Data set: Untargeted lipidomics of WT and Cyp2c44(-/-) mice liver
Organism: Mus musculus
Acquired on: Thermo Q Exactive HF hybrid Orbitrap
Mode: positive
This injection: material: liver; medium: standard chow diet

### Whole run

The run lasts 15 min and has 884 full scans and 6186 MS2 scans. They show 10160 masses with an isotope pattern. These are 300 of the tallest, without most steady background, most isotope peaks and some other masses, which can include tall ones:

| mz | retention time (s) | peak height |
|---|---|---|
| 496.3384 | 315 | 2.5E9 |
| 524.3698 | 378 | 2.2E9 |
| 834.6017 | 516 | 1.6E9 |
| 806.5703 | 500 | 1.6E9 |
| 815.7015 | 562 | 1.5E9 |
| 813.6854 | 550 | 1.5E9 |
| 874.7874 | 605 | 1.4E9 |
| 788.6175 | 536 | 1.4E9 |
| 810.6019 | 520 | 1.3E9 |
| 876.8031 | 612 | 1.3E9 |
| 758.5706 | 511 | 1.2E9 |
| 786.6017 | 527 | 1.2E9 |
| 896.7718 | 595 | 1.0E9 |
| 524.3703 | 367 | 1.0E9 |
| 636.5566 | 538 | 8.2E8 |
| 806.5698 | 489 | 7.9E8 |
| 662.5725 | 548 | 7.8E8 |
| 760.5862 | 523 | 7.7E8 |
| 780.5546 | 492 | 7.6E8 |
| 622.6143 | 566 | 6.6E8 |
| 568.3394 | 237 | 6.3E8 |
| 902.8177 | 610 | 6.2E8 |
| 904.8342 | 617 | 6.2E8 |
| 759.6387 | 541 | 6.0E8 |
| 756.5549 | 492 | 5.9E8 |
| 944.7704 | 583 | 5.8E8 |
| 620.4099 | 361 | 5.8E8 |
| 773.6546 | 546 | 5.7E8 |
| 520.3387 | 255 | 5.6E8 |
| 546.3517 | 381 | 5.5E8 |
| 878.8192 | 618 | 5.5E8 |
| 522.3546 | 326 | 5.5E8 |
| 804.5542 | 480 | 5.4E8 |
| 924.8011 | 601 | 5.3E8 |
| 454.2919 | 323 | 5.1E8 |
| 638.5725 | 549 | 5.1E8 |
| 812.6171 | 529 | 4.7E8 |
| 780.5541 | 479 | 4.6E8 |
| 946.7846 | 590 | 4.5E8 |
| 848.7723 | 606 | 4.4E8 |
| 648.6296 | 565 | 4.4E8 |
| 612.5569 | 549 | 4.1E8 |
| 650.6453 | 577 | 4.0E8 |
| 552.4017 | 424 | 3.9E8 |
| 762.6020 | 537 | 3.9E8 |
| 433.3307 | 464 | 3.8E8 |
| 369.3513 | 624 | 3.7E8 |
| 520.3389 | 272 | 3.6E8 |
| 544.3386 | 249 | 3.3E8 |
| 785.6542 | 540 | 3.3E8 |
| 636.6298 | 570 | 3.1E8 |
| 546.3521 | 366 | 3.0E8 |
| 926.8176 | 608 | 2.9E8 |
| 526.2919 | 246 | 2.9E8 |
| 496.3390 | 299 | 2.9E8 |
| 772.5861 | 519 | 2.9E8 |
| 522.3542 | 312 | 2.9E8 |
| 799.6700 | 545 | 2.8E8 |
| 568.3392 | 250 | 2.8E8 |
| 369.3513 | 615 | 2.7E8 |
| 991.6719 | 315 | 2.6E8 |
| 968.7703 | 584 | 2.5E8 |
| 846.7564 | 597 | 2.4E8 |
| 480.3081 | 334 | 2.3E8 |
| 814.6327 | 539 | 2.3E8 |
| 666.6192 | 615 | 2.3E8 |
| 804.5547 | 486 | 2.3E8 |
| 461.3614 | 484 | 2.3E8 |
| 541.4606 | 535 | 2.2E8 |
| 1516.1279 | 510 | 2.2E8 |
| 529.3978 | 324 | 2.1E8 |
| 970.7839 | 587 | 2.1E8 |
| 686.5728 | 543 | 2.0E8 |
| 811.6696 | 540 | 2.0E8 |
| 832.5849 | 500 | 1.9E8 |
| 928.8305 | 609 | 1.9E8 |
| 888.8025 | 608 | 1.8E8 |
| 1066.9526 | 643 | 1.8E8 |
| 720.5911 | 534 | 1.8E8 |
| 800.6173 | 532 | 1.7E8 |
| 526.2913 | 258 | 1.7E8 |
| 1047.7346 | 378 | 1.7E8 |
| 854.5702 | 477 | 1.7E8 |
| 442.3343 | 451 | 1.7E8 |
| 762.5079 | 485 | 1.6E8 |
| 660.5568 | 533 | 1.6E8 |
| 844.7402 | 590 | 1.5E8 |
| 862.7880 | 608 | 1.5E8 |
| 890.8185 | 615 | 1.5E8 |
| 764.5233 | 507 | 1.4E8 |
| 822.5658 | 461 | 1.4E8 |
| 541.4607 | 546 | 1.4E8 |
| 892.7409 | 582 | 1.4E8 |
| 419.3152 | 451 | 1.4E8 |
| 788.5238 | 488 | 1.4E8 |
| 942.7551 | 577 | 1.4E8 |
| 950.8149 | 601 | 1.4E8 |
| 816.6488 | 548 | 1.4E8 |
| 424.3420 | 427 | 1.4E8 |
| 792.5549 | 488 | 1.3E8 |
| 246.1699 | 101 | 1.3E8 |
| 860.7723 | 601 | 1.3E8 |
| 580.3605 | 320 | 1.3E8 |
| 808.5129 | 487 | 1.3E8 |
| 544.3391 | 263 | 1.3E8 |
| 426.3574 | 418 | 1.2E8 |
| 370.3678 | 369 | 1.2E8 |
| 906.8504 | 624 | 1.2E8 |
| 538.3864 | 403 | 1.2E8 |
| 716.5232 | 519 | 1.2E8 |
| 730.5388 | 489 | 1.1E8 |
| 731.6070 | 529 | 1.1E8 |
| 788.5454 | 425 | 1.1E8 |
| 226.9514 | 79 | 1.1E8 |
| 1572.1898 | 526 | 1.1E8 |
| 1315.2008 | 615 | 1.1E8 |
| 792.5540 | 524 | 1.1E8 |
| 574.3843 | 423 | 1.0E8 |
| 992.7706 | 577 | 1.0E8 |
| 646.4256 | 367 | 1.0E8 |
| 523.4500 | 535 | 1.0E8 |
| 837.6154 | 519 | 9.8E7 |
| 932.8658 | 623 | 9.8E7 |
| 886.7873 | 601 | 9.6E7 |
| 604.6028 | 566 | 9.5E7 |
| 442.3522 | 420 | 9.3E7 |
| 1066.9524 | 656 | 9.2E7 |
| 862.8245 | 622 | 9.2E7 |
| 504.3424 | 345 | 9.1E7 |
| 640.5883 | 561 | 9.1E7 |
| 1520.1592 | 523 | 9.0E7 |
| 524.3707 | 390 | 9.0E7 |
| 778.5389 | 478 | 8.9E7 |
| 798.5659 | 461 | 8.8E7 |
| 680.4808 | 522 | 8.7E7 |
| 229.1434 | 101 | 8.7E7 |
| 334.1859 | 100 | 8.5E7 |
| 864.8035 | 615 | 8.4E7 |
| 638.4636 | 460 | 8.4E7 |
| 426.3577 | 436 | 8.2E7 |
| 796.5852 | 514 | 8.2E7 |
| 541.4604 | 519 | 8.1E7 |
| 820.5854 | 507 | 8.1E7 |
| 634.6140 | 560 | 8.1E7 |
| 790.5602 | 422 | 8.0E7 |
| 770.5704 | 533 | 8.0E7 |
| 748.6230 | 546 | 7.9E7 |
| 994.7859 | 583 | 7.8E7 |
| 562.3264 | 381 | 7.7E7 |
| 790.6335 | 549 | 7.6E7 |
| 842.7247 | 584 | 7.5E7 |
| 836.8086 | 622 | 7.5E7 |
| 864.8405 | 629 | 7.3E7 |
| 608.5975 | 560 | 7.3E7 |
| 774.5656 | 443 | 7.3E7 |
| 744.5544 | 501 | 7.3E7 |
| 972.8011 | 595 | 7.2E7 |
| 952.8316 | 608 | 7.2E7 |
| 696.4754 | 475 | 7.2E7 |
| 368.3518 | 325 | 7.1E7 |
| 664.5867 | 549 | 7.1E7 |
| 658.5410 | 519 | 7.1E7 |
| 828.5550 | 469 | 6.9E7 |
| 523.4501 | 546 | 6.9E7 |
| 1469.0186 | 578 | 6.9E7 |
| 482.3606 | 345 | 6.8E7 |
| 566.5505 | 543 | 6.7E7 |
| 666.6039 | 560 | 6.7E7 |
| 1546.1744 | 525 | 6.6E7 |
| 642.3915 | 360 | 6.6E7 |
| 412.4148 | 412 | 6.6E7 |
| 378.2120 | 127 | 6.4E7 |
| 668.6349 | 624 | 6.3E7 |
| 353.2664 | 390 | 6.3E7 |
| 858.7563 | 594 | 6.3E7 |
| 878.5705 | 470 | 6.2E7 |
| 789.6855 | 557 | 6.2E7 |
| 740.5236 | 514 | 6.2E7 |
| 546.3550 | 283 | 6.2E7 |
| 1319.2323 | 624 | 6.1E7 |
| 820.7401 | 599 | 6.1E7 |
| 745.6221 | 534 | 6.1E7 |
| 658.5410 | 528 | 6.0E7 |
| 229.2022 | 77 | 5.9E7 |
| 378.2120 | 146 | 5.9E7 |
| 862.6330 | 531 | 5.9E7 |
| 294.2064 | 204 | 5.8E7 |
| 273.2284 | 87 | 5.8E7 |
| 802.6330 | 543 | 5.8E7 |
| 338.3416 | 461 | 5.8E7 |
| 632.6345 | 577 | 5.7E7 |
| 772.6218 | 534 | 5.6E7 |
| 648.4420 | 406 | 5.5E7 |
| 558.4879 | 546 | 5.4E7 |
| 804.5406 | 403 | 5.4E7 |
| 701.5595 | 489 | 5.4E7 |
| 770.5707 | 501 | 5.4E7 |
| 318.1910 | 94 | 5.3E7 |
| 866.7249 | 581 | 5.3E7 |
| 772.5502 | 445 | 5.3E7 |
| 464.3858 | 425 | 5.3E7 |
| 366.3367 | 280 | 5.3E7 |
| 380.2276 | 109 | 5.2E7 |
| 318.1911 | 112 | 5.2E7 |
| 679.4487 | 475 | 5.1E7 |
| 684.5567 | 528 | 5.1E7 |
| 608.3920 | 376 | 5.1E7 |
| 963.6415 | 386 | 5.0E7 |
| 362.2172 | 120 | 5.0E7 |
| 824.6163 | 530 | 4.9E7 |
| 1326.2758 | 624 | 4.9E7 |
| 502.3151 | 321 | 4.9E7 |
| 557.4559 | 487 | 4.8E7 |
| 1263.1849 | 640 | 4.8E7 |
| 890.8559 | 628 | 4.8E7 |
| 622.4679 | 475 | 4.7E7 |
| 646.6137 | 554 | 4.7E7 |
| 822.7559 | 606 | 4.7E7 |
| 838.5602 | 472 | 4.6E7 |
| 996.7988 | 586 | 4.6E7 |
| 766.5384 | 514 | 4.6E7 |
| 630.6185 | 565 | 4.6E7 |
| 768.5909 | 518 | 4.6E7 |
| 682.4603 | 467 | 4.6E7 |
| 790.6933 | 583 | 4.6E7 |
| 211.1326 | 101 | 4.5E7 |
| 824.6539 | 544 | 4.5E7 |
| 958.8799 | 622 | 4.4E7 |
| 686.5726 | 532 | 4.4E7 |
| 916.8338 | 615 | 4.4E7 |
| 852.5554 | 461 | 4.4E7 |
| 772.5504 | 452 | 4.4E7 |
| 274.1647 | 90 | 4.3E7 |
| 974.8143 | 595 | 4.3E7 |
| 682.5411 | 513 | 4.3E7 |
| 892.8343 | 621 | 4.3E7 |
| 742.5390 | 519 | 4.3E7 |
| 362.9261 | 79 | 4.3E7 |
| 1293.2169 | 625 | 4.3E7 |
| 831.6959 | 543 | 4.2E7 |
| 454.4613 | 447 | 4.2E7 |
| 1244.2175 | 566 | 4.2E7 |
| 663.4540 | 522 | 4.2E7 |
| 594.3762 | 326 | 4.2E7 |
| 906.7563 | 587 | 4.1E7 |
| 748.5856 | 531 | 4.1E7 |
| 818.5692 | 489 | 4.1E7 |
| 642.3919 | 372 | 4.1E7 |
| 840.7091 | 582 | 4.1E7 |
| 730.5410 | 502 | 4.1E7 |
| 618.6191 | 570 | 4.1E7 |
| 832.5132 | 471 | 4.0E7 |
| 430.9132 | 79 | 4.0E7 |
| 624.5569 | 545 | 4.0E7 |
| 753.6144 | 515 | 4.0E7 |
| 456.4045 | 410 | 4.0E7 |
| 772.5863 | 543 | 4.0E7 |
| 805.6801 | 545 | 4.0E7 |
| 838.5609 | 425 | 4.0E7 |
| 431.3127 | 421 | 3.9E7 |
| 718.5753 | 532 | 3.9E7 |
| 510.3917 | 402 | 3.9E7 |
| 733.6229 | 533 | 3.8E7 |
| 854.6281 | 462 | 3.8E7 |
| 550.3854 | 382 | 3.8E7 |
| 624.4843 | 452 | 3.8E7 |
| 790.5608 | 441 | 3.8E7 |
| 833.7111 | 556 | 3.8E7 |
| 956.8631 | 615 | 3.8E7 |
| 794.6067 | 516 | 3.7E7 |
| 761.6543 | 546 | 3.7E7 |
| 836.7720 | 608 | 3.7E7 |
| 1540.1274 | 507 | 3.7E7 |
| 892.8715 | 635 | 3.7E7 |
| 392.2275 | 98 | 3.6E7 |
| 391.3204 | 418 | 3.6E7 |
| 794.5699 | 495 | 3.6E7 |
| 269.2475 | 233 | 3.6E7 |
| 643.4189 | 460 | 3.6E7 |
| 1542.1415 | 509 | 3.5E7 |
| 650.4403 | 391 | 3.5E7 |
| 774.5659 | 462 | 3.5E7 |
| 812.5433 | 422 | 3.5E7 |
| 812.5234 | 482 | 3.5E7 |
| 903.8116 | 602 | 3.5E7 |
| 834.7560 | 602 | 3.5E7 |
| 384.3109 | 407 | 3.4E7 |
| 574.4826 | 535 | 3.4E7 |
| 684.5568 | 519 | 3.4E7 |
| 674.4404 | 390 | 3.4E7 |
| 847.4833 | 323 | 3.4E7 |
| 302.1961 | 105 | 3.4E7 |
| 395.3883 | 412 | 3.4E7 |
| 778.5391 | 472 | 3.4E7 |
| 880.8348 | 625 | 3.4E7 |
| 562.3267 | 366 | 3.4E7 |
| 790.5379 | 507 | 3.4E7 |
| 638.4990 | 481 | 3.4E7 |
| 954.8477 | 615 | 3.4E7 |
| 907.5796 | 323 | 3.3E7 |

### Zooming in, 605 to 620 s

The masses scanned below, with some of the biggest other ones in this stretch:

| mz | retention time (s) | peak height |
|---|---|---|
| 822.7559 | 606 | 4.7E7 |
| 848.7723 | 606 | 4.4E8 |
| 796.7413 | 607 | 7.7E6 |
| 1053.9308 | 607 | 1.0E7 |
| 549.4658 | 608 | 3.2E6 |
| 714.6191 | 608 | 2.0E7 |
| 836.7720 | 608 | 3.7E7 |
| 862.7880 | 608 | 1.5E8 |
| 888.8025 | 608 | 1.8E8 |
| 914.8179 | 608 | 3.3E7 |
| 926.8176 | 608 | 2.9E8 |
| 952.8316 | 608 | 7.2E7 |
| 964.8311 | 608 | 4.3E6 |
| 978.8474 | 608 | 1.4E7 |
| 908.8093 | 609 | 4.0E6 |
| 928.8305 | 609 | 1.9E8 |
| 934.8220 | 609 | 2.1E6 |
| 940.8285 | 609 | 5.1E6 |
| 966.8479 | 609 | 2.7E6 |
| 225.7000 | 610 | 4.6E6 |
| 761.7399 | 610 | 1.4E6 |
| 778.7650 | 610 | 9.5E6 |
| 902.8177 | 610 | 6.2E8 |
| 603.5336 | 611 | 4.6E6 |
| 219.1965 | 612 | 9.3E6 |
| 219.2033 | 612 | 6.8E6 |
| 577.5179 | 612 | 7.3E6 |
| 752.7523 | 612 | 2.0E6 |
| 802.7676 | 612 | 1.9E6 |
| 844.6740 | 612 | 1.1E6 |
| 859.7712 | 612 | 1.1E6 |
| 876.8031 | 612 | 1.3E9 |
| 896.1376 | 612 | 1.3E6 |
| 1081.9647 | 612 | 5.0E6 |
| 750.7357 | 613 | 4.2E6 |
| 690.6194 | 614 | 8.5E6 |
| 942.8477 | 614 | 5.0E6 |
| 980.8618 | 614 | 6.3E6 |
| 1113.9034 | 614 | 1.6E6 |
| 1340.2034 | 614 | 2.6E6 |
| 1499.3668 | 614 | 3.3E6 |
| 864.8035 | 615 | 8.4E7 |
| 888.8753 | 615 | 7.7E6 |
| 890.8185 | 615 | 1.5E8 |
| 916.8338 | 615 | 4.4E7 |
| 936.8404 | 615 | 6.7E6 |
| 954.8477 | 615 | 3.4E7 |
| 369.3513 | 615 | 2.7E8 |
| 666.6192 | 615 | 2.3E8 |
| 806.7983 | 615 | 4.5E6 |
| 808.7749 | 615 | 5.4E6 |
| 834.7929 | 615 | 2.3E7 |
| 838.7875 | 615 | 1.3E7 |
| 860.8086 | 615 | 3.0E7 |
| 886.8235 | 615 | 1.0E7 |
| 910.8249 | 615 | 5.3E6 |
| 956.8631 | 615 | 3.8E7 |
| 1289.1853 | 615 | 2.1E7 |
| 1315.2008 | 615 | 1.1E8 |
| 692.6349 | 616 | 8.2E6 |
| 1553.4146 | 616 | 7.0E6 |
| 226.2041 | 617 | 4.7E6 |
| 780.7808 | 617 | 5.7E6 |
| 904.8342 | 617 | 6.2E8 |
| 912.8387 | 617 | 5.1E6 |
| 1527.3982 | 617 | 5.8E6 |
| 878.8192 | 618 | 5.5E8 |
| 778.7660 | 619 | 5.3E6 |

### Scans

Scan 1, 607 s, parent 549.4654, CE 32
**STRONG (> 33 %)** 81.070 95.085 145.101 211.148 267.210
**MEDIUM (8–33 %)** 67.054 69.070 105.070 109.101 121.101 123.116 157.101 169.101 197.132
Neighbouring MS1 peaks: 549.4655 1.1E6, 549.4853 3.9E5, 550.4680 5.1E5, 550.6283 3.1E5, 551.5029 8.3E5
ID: Ion formula probably C38H61O2+. Estimated probability 0.86.
Peak assignments: 67.054 C5H7+; 69.070 C5H9+; 81.070 C6H9+; 95.085 C7H11+; 105.070 C8H9+; 109.101 C8H13+; 145.101 C11H13+; 157.101 C12H13+; 169.101 C13H13+; 197.132 C15H17+; 211.148 C16H19+; 267.210 C20H27+

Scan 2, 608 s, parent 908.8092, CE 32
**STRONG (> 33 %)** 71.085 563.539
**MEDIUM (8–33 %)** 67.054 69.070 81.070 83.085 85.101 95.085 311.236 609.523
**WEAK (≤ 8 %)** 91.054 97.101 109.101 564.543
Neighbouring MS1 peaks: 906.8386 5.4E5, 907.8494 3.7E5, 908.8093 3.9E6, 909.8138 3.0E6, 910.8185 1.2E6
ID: Ion C59H106NO5+, likely [M+NH4]+ of C59H102O5; structure open. Estimated probability 0.92.
Peak assignments: 67.054 C5H7+; 69.070 C5H9+; 71.085 C5H11+; 81.070 C6H9+; 83.085 C6H11+; 85.101 C6H13+; 91.054 C7H7+; 95.085 C7H11+; 97.101 C7H13+; 109.101 C8H13+; 311.236 C22H31O+; 563.539 C37H71O3+; 609.523 C41H69O3+

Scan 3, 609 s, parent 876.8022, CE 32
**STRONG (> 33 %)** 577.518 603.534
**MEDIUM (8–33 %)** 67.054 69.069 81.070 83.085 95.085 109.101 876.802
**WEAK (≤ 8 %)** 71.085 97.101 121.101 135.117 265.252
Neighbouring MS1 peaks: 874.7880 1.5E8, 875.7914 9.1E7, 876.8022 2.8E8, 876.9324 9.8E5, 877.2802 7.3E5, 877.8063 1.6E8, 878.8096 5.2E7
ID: Level 3: TG 52:2 | C55H102O6 | [M+NH4]+. Only the total of carbons and double bonds is known.
Peak assignments: 67.054 C5H7+; 69.069 C5H9+; 71.085 C5H11+; 81.070 C6H9+; 83.085 C6H11+; 95.085 C7H11+; 97.101 C7H13+; 109.101 C8H13+; 135.117 C10H15+; 265.252 C18H33O+; 577.518 C37H69O4+; 603.534 C39H71O4+; 876.802 C55H106NO6+ (precursor)

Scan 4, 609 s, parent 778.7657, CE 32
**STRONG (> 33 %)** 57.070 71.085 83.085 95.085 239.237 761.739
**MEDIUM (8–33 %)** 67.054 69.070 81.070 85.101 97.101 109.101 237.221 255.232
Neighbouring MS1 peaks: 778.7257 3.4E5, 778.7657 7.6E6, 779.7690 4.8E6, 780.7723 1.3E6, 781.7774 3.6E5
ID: Ion C50H100NO4+, likely [M+NH4]+ of C50H96O4; structure open. Estimated probability 0.93.
Peak assignments: 57.070 C4H9+; 67.054 C5H7+; 69.070 C5H9+; 71.085 C5H11+; 81.070 C6H9+; 83.085 C6H11+; 85.101 C6H13+; 95.085 C7H11+; 97.101 C7H13+; 109.101 C8H13+; 237.221 C16H29O+; 239.237 C16H31O+; 255.232 C16H31O2+; 761.739 C50H97O4+

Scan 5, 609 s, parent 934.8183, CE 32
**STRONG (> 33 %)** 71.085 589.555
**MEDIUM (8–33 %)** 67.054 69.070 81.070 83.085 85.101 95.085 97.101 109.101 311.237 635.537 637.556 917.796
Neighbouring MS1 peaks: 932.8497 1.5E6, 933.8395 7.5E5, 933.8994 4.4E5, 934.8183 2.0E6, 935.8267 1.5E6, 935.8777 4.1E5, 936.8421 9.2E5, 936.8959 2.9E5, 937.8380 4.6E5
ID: Ion formula probably C61H108NO5+.
Peak assignments: 67.054 C5H7+; 69.070 C5H9+; 71.085 C5H11+; 81.070 C6H9+; 83.085 C6H11+; 85.101 C6H13+; 95.085 C7H11+; 97.101 C7H13+; 109.101 C8H13+; 311.237 C22H31O+; 589.555 C39H73O3+; 635.537 C43H71O3+; 637.556 C43H73O3+; 917.796 C61H105O5+

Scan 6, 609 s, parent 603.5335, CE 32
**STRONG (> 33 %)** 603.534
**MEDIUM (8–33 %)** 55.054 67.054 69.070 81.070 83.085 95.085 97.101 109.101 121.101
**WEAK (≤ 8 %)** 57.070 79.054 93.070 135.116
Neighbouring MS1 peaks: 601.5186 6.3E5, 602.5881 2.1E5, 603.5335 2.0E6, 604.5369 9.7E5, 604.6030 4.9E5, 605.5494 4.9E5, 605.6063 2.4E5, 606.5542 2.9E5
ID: Appears at about the same time as scan 3, which has this ion among its fragments, so it may be a piece broken off in the ion source. Going by this scan only: Ion C39H71O4+, likely [M+H-H2O]+ of C39H72O5; structure open. Estimated probability 0.95.
Peak assignments: 55.054 C4H7+; 57.070 C4H9+; 67.054 C5H7+; 69.070 C5H9+; 79.054 C6H7+; 81.070 C6H9+; 83.085 C6H11+; 93.070 C7H9+; 95.085 C7H11+; 97.101 C7H13+; 109.101 C8H13+; 135.116 C10H15+; 603.534 C39H71O4+ (precursor)

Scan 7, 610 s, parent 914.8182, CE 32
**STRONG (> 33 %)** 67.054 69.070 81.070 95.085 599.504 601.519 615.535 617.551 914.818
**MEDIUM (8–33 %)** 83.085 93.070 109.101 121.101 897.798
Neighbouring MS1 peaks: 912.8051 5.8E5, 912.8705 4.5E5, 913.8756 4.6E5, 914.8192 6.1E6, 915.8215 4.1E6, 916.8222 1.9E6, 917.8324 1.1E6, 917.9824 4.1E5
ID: triacylglycerol; TG 55:4; C58H104O6; [M+NH4]+.
Peak assignments: 67.054 C5H7+; 69.070 C5H9+; 81.070 C6H9+; 83.085 C6H11+; 93.070 C7H9+; 95.085 C7H11+; 109.101 C8H13+; 599.504 C39H67O4+; 601.519 C39H69O4+; 615.535 C40H71O4+; 617.551 C40H73O4+; 914.818 C58H108NO6+ (precursor)

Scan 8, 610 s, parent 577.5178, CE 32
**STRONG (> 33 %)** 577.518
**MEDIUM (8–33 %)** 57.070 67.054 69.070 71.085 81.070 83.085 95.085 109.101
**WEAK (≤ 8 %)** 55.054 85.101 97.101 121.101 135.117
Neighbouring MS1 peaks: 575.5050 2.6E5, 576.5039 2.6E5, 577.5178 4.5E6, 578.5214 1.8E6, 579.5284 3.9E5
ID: Elutes with scan 3, which has this ion among its fragments, so it may be a piece broken off in the ion source. Without that clue: The ion is C37H69O4+. Estimated probability 1.00. Class: Glycerolipids.
Peak assignments: 55.054 C4H7+; 57.070 C4H9+; 67.054 C5H7+; 69.070 C5H9+; 71.085 C5H11+; 81.070 C6H9+; 83.085 C6H11+; 85.101 C6H13+; 95.085 C7H11+; 97.101 C7H13+; 109.101 C8H13+; 135.117 C10H15+; 577.518 C37H69O4+ (precursor)

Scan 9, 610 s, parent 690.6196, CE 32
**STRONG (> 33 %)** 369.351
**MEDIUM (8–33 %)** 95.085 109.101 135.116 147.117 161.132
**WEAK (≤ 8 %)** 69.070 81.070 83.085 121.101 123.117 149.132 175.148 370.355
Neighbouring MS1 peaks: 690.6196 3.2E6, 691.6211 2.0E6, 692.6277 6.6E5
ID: CE 20:4, C47H76O2, [M+NH4]+; cholesteryl ester by its class-specific fragments.
Peak assignments: 81.070 C6H9+; 83.085 C6H11+; 95.085 C7H11+; 109.101 C8H13+; 135.116 C10H15+; 147.117 C11H15+; 149.132 C11H17+; 161.132 C12H17+; 175.148 C13H19+; 369.351 C27H45+

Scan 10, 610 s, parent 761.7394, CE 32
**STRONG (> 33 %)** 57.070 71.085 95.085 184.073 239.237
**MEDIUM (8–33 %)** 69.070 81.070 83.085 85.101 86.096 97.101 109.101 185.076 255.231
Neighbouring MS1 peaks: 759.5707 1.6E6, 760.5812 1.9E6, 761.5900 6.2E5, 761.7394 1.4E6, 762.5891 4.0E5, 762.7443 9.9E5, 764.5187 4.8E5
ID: Appears at about the same time as scan 4, and together they fit one molecule, C50H96O4, as [M+NH4]+ there and [M+H]+ here. Without that clue: Fragments with one fitting formula: 109.101 C8H13+, 97.101 C7H13+, 95.085 C7H11+, 86.096 C5H12N+, 85.101 C6H13+, 83.085 C6H11+, 81.070 C6H9+, 71.085 C5H11+, 69.070 C5H9+, 57.070 C4H9+. No confident formula. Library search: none.

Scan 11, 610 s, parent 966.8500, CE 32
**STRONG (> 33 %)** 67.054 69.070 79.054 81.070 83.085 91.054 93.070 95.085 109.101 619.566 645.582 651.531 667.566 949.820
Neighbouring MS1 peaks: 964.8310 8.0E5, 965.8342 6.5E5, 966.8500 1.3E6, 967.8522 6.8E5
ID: Lipid: TG 59:6 (C62H108O6, [M+NH4]+).
Peak assignments: 67.054 C5H7+; 69.070 C5H9+; 79.054 C6H7+; 81.070 C6H9+; 83.085 C6H11+; 91.054 C7H7+; 93.070 C7H9+; 95.085 C7H11+; 109.101 C8H13+; 619.566 C40H75O4+; 645.582 C42H77O4+; 651.531 C43H71O4+; 667.566 C44H75O4+; 949.820 C62H109O6+

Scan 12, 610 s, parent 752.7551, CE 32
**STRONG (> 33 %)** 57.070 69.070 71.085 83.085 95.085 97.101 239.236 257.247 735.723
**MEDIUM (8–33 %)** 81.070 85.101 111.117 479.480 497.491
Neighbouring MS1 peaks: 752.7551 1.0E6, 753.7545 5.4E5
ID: Fragments with one fitting formula: 111.117 C8H15+, 97.101 C7H13+, 95.085 C7H11+, 85.101 C6H13+, 83.085 C6H11+, 81.070 C6H9+, 71.085 C5H11+, 69.070 C5H9+, 57.070 C4H9+. No confident formula. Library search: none.

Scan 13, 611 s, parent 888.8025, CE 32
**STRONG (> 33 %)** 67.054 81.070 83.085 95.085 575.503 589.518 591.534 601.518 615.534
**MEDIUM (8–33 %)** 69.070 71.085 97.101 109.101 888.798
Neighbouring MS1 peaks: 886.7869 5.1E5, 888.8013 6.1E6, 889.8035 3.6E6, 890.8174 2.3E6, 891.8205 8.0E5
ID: Lipid: TG 53:3 (C56H102O6, [M+NH4]+). Sum composition; the individual chains are not resolved.
Peak assignments: 67.054 C5H7+; 69.070 C5H9+; 71.085 C5H11+; 81.070 C6H9+; 83.085 C6H11+; 95.085 C7H11+; 97.101 C7H13+; 109.101 C8H13+; 575.503 C37H67O4+; 589.518 C38H69O4+; 591.534 C38H71O4+; 601.518 C39H69O4+; 615.534 C40H71O4+; 888.798 C56H106NO6+ (precursor)

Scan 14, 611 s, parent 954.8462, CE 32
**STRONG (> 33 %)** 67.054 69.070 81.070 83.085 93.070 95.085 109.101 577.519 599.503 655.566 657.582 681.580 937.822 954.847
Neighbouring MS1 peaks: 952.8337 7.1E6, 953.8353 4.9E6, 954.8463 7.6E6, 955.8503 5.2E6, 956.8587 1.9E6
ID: [M+NH4]+ of TG 58:5, C61H108O6 (rule-based lipid annotation).
Peak assignments: 67.054 C5H7+; 69.070 C5H9+; 81.070 C6H9+; 83.085 C6H11+; 93.070 C7H9+; 95.085 C7H11+; 109.101 C8H13+; 577.519 C37H69O4+; 599.503 C39H67O4+; 655.566 C43H75O4+; 657.582 C43H77O4+; 681.580 C45H77O4+; 937.822 C61H109O6+; 954.847 C61H112NO6+ (precursor)

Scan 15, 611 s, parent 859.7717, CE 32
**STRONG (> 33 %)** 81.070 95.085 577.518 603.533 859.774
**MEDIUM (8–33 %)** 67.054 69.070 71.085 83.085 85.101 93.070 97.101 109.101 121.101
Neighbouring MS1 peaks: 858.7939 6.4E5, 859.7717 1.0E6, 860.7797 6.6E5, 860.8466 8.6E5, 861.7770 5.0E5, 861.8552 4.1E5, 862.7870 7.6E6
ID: Ion C55H103O6+, likely [M+H]+ of C55H102O6; structure open. Estimated probability 0.98.
Peak assignments: 67.054 C5H7+; 69.070 C5H9+; 71.085 C5H11+; 81.070 C6H9+; 83.085 C6H11+; 85.101 C6H13+; 93.070 C7H9+; 95.085 C7H11+; 97.101 C7H13+; 109.101 C8H13+; 577.518 C37H69O4+; 603.533 C39H71O4+; 859.774 C55H103O6+ (precursor)

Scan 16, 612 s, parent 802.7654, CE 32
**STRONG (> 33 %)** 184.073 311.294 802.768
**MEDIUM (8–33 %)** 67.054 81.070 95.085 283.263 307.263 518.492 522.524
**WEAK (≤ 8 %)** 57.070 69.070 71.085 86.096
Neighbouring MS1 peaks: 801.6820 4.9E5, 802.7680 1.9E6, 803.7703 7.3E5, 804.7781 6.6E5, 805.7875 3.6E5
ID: Fragments with one fitting formula: 95.085 C7H11+, 86.096 C5H12N+, 81.070 C6H9+, 71.085 C5H11+, 69.070 C5H9+, 67.054 C5H7+, 57.070 C4H9+. No confident formula. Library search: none.

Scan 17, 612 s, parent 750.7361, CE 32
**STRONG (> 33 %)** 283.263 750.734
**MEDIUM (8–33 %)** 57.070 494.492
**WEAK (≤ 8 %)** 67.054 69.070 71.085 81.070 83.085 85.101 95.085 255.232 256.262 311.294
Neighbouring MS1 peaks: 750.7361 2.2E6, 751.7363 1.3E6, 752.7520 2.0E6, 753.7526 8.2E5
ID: Fragments with one fitting formula: 71.085 C5H11+, 57.070 C4H9+. Tentative formulas, best first: C48H96NO4+ 0.45. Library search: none.

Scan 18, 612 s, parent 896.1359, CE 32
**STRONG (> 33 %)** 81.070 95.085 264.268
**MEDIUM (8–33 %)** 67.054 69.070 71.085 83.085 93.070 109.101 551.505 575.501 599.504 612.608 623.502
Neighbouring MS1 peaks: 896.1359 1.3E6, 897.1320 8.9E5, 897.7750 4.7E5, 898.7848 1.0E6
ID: Fragments with one fitting formula: 109.101 C8H13+, 95.085 C7H11+, 93.070 C7H9+, 83.085 C6H11+, 81.070 C6H9+, 71.085 C5H11+, 69.070 C5H9+, 67.054 C5H7+. No confident formula. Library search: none.

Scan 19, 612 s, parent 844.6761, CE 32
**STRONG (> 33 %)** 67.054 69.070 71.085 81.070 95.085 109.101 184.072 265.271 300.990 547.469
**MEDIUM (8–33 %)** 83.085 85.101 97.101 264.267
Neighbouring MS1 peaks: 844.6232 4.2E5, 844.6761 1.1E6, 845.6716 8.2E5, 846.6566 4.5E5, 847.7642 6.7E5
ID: Lipid: PC 40:1 (C48H94NO8P, [M+H]+).
Peak assignments: 67.054 C5H7+; 69.070 C5H9+; 71.085 C5H11+; 81.070 C6H9+; 83.085 C6H11+; 85.101 C6H13+; 95.085 C7H11+; 97.101 C7H13+; 109.101 C8H13+; 184.072 C5H15NO4P+; 264.267 C18H34N+; 547.469 C35H63O4+

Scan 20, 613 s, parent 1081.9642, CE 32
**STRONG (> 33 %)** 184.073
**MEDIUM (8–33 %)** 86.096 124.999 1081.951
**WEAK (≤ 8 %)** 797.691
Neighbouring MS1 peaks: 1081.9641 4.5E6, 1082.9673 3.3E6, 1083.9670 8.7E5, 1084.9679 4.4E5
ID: Ion formula probably C65H130N2O7P+. Estimated probability 0.71.
Peak assignments: 86.096 C5H12N+; 124.999 C2H6O4P+; 184.073 C5H15NO4P+; 1081.951 C65H130N2O7P+ (precursor)

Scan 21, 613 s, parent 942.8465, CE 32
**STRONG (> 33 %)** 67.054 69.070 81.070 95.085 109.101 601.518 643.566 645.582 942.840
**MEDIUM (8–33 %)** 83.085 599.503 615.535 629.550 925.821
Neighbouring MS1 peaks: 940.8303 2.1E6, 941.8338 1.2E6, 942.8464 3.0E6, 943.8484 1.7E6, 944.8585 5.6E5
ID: Lipid: TG 57:4 (C60H108O6, [M+NH4]+).
Peak assignments: 67.054 C5H7+; 69.070 C5H9+; 81.070 C6H9+; 83.085 C6H11+; 95.085 C7H11+; 109.101 C8H13+; 599.503 C39H67O4+; 601.518 C39H69O4+; 615.535 C40H71O4+; 629.550 C41H73O4+; 643.566 C42H75O4+; 645.582 C42H77O4+; 925.821 C60H109O6+; 942.840 C60H112NO6+ (precursor)

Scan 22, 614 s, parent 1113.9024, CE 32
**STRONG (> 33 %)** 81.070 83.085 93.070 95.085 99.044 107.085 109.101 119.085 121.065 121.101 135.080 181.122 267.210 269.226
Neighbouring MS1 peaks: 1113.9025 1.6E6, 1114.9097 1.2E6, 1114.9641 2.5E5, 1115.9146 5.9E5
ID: Fragments with one fitting formula: 119.085 C9H11+, 109.101 C8H13+, 107.085 C8H11+, 95.085 C7H11+, 93.070 C7H9+, 83.085 C6H11+, 81.070 C6H9+. No confident formula. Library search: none.

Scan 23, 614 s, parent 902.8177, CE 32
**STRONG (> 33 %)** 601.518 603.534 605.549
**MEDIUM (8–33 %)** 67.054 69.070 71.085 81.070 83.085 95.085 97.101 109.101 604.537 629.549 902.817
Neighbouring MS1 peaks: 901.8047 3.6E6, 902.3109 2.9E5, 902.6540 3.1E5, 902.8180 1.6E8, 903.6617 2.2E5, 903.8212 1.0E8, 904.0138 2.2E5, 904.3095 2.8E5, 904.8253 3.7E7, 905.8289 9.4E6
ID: Level 3: TG 54:3 | C57H104O6 | [M+NH4]+. Sum composition; the individual chains are not resolved.
Peak assignments: 67.054 C5H7+; 69.070 C5H9+; 71.085 C5H11+; 81.070 C6H9+; 83.085 C6H11+; 95.085 C7H11+; 97.101 C7H13+; 109.101 C8H13+; 601.518 C39H69O4+; 603.534 C39H71O4+; 605.549 C39H73O4+; 629.549 C41H73O4+; 902.817 C57H108NO6+ (precursor)

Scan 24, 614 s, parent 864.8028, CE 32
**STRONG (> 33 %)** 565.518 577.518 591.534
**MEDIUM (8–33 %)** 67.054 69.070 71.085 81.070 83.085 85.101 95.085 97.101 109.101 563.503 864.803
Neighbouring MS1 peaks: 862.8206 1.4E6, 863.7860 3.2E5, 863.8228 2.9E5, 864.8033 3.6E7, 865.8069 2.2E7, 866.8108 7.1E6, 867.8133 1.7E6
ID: [M+NH4]+ of TG 51:1, C54H102O6 (rule-based lipid annotation).
Peak assignments: 67.054 C5H7+; 69.070 C5H9+; 71.085 C5H11+; 81.070 C6H9+; 83.085 C6H11+; 85.101 C6H13+; 95.085 C7H11+; 97.101 C7H13+; 109.101 C8H13+; 563.503 C36H67O4+; 565.518 C36H69O4+; 577.518 C37H69O4+; 591.534 C38H71O4+; 864.803 C54H106NO6+ (precursor)

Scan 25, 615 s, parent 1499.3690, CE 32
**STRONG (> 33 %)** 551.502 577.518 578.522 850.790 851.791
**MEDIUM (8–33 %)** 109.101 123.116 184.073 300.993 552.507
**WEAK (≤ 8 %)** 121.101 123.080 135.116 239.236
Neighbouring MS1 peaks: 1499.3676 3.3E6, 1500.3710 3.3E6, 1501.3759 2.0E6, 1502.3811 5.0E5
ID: Fragments with one fitting formula: 135.116 C10H15+, 109.101 C8H13+. No confident formula. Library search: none.

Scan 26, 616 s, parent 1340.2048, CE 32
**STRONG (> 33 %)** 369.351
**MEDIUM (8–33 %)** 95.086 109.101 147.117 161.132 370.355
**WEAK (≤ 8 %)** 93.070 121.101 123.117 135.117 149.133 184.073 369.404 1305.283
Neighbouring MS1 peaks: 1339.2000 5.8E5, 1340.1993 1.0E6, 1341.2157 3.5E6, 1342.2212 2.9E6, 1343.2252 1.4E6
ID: Fragments with one fitting formula: 161.132 C12H17+, 149.133 C11H17+, 147.117 C11H15+, 135.117 C10H15+, 109.101 C8H13+, 95.086 C7H11+, 93.070 C7H9+. No confident formula. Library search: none.

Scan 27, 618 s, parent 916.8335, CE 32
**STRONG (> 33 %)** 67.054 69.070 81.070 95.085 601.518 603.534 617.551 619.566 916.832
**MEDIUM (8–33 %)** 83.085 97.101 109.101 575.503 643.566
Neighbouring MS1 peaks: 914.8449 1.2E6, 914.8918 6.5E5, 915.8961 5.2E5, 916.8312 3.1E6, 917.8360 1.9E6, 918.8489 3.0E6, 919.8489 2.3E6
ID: The ion is C58H110NO6+. Estimated probability 1.00.
Peak assignments: 67.054 C5H7+; 69.070 C5H9+; 81.070 C6H9+; 83.085 C6H11+; 95.085 C7H11+; 97.101 C7H13+; 109.101 C8H13+; 575.503 C37H67O4+; 601.518 C39H69O4+; 603.534 C39H71O4+; 617.551 C40H73O4+; 619.566 C40H75O4+; 643.566 C42H75O4+; 916.832 C58H110NO6+ (precursor)

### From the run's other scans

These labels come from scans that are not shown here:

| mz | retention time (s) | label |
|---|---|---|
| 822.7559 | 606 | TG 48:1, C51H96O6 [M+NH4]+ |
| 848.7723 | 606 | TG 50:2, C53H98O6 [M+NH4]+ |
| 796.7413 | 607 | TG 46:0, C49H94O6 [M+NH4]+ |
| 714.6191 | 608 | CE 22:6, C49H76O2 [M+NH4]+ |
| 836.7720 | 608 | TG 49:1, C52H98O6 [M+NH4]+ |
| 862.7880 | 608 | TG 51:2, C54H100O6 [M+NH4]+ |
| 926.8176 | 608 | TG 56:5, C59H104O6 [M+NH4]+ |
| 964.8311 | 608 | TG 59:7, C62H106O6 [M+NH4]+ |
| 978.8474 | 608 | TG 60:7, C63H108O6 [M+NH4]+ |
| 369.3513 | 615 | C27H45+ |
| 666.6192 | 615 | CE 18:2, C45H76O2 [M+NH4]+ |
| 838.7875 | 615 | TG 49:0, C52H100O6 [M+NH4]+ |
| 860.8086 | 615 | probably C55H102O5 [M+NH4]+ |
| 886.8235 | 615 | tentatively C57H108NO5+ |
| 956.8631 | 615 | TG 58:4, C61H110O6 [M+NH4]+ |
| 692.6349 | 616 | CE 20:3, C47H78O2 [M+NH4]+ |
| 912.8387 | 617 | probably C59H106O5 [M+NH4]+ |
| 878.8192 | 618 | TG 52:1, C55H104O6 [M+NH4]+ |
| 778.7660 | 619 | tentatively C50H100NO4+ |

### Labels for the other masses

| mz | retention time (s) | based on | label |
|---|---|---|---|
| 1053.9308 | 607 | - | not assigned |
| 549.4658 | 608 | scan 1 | tentatively C38H61O2+ |
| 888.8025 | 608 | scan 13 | TG 53:3, C56H102O6 [M+NH4]+ |
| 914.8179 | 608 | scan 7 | TG 55:4, C58H104O6 [M+NH4]+ |
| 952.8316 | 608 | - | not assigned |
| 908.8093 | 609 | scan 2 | probably C59H102O5 [M+NH4]+ |
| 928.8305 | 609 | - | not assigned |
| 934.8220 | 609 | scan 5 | tentatively C61H108NO5+ |
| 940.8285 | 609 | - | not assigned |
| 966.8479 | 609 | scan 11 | TG 59:6, C62H108O6 [M+NH4]+ |
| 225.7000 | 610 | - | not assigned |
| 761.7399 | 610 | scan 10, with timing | probably [M+H]+ of the molecule that gives 778.7650 (C50H96O4) |
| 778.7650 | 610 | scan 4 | probably C50H96O4 [M+NH4]+ |
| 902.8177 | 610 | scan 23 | TG 54:3, C57H104O6 [M+NH4]+ |
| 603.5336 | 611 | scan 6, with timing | C39H71O4+, probably an in-source fragment of the molecule that gives 876.8031 (TG 52:2) |
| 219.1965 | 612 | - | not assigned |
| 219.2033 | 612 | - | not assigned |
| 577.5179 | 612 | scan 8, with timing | C37H69O4+, probably an in-source fragment of the molecule that gives 876.8031 (TG 52:2) |
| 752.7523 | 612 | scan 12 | not assigned |
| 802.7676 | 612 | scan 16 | not assigned |
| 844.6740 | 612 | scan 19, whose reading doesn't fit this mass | not assigned |
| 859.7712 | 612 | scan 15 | probably C55H102O6 [M+H]+ |
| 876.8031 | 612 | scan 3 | TG 52:2, C55H102O6 [M+NH4]+ |
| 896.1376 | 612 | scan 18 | not assigned |
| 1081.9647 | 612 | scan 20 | tentatively C65H130N2O7P+ |
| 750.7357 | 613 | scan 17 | not assigned |
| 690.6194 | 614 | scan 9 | CE 20:4, C47H76O2 [M+NH4]+ |
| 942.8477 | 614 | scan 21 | TG 57:4, C60H108O6 [M+NH4]+ |
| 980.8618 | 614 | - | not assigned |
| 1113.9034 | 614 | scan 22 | not assigned |
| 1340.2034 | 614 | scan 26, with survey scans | probably an isotope peak of 1339.2014 |
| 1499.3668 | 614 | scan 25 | not assigned |
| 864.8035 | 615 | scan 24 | TG 51:1, C54H102O6 [M+NH4]+ |
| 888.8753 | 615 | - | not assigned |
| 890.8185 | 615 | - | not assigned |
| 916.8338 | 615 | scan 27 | C58H110NO6+ |
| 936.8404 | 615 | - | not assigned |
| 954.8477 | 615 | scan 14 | TG 58:5, C61H108O6 [M+NH4]+ |
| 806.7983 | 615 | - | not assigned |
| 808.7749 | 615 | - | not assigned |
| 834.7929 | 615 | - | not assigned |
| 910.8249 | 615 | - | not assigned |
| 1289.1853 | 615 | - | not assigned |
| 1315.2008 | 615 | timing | probably [2M+NH4]+ of the molecule that gives 666.6192 (CE 18:2) |
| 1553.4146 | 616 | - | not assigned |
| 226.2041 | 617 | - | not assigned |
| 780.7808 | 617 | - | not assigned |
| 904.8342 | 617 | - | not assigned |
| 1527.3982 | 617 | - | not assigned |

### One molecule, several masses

- At 610 s, 2 masses probably come from one molecule, C50H96O4: 778.7650 [M+NH4]+ and 761.7399 [M+H]+.
- At 612 s, 3 masses probably come from one molecule, TG 52:2 (C55H102O6): 876.8031 [M+NH4]+, 577.5179 fragment and 603.5336 fragment.
- At 615 s, 2 masses probably come from one molecule, CE 18:2 (C45H76O2): 666.6192 [M+NH4]+ and 1315.2008 [2M+NH4]+.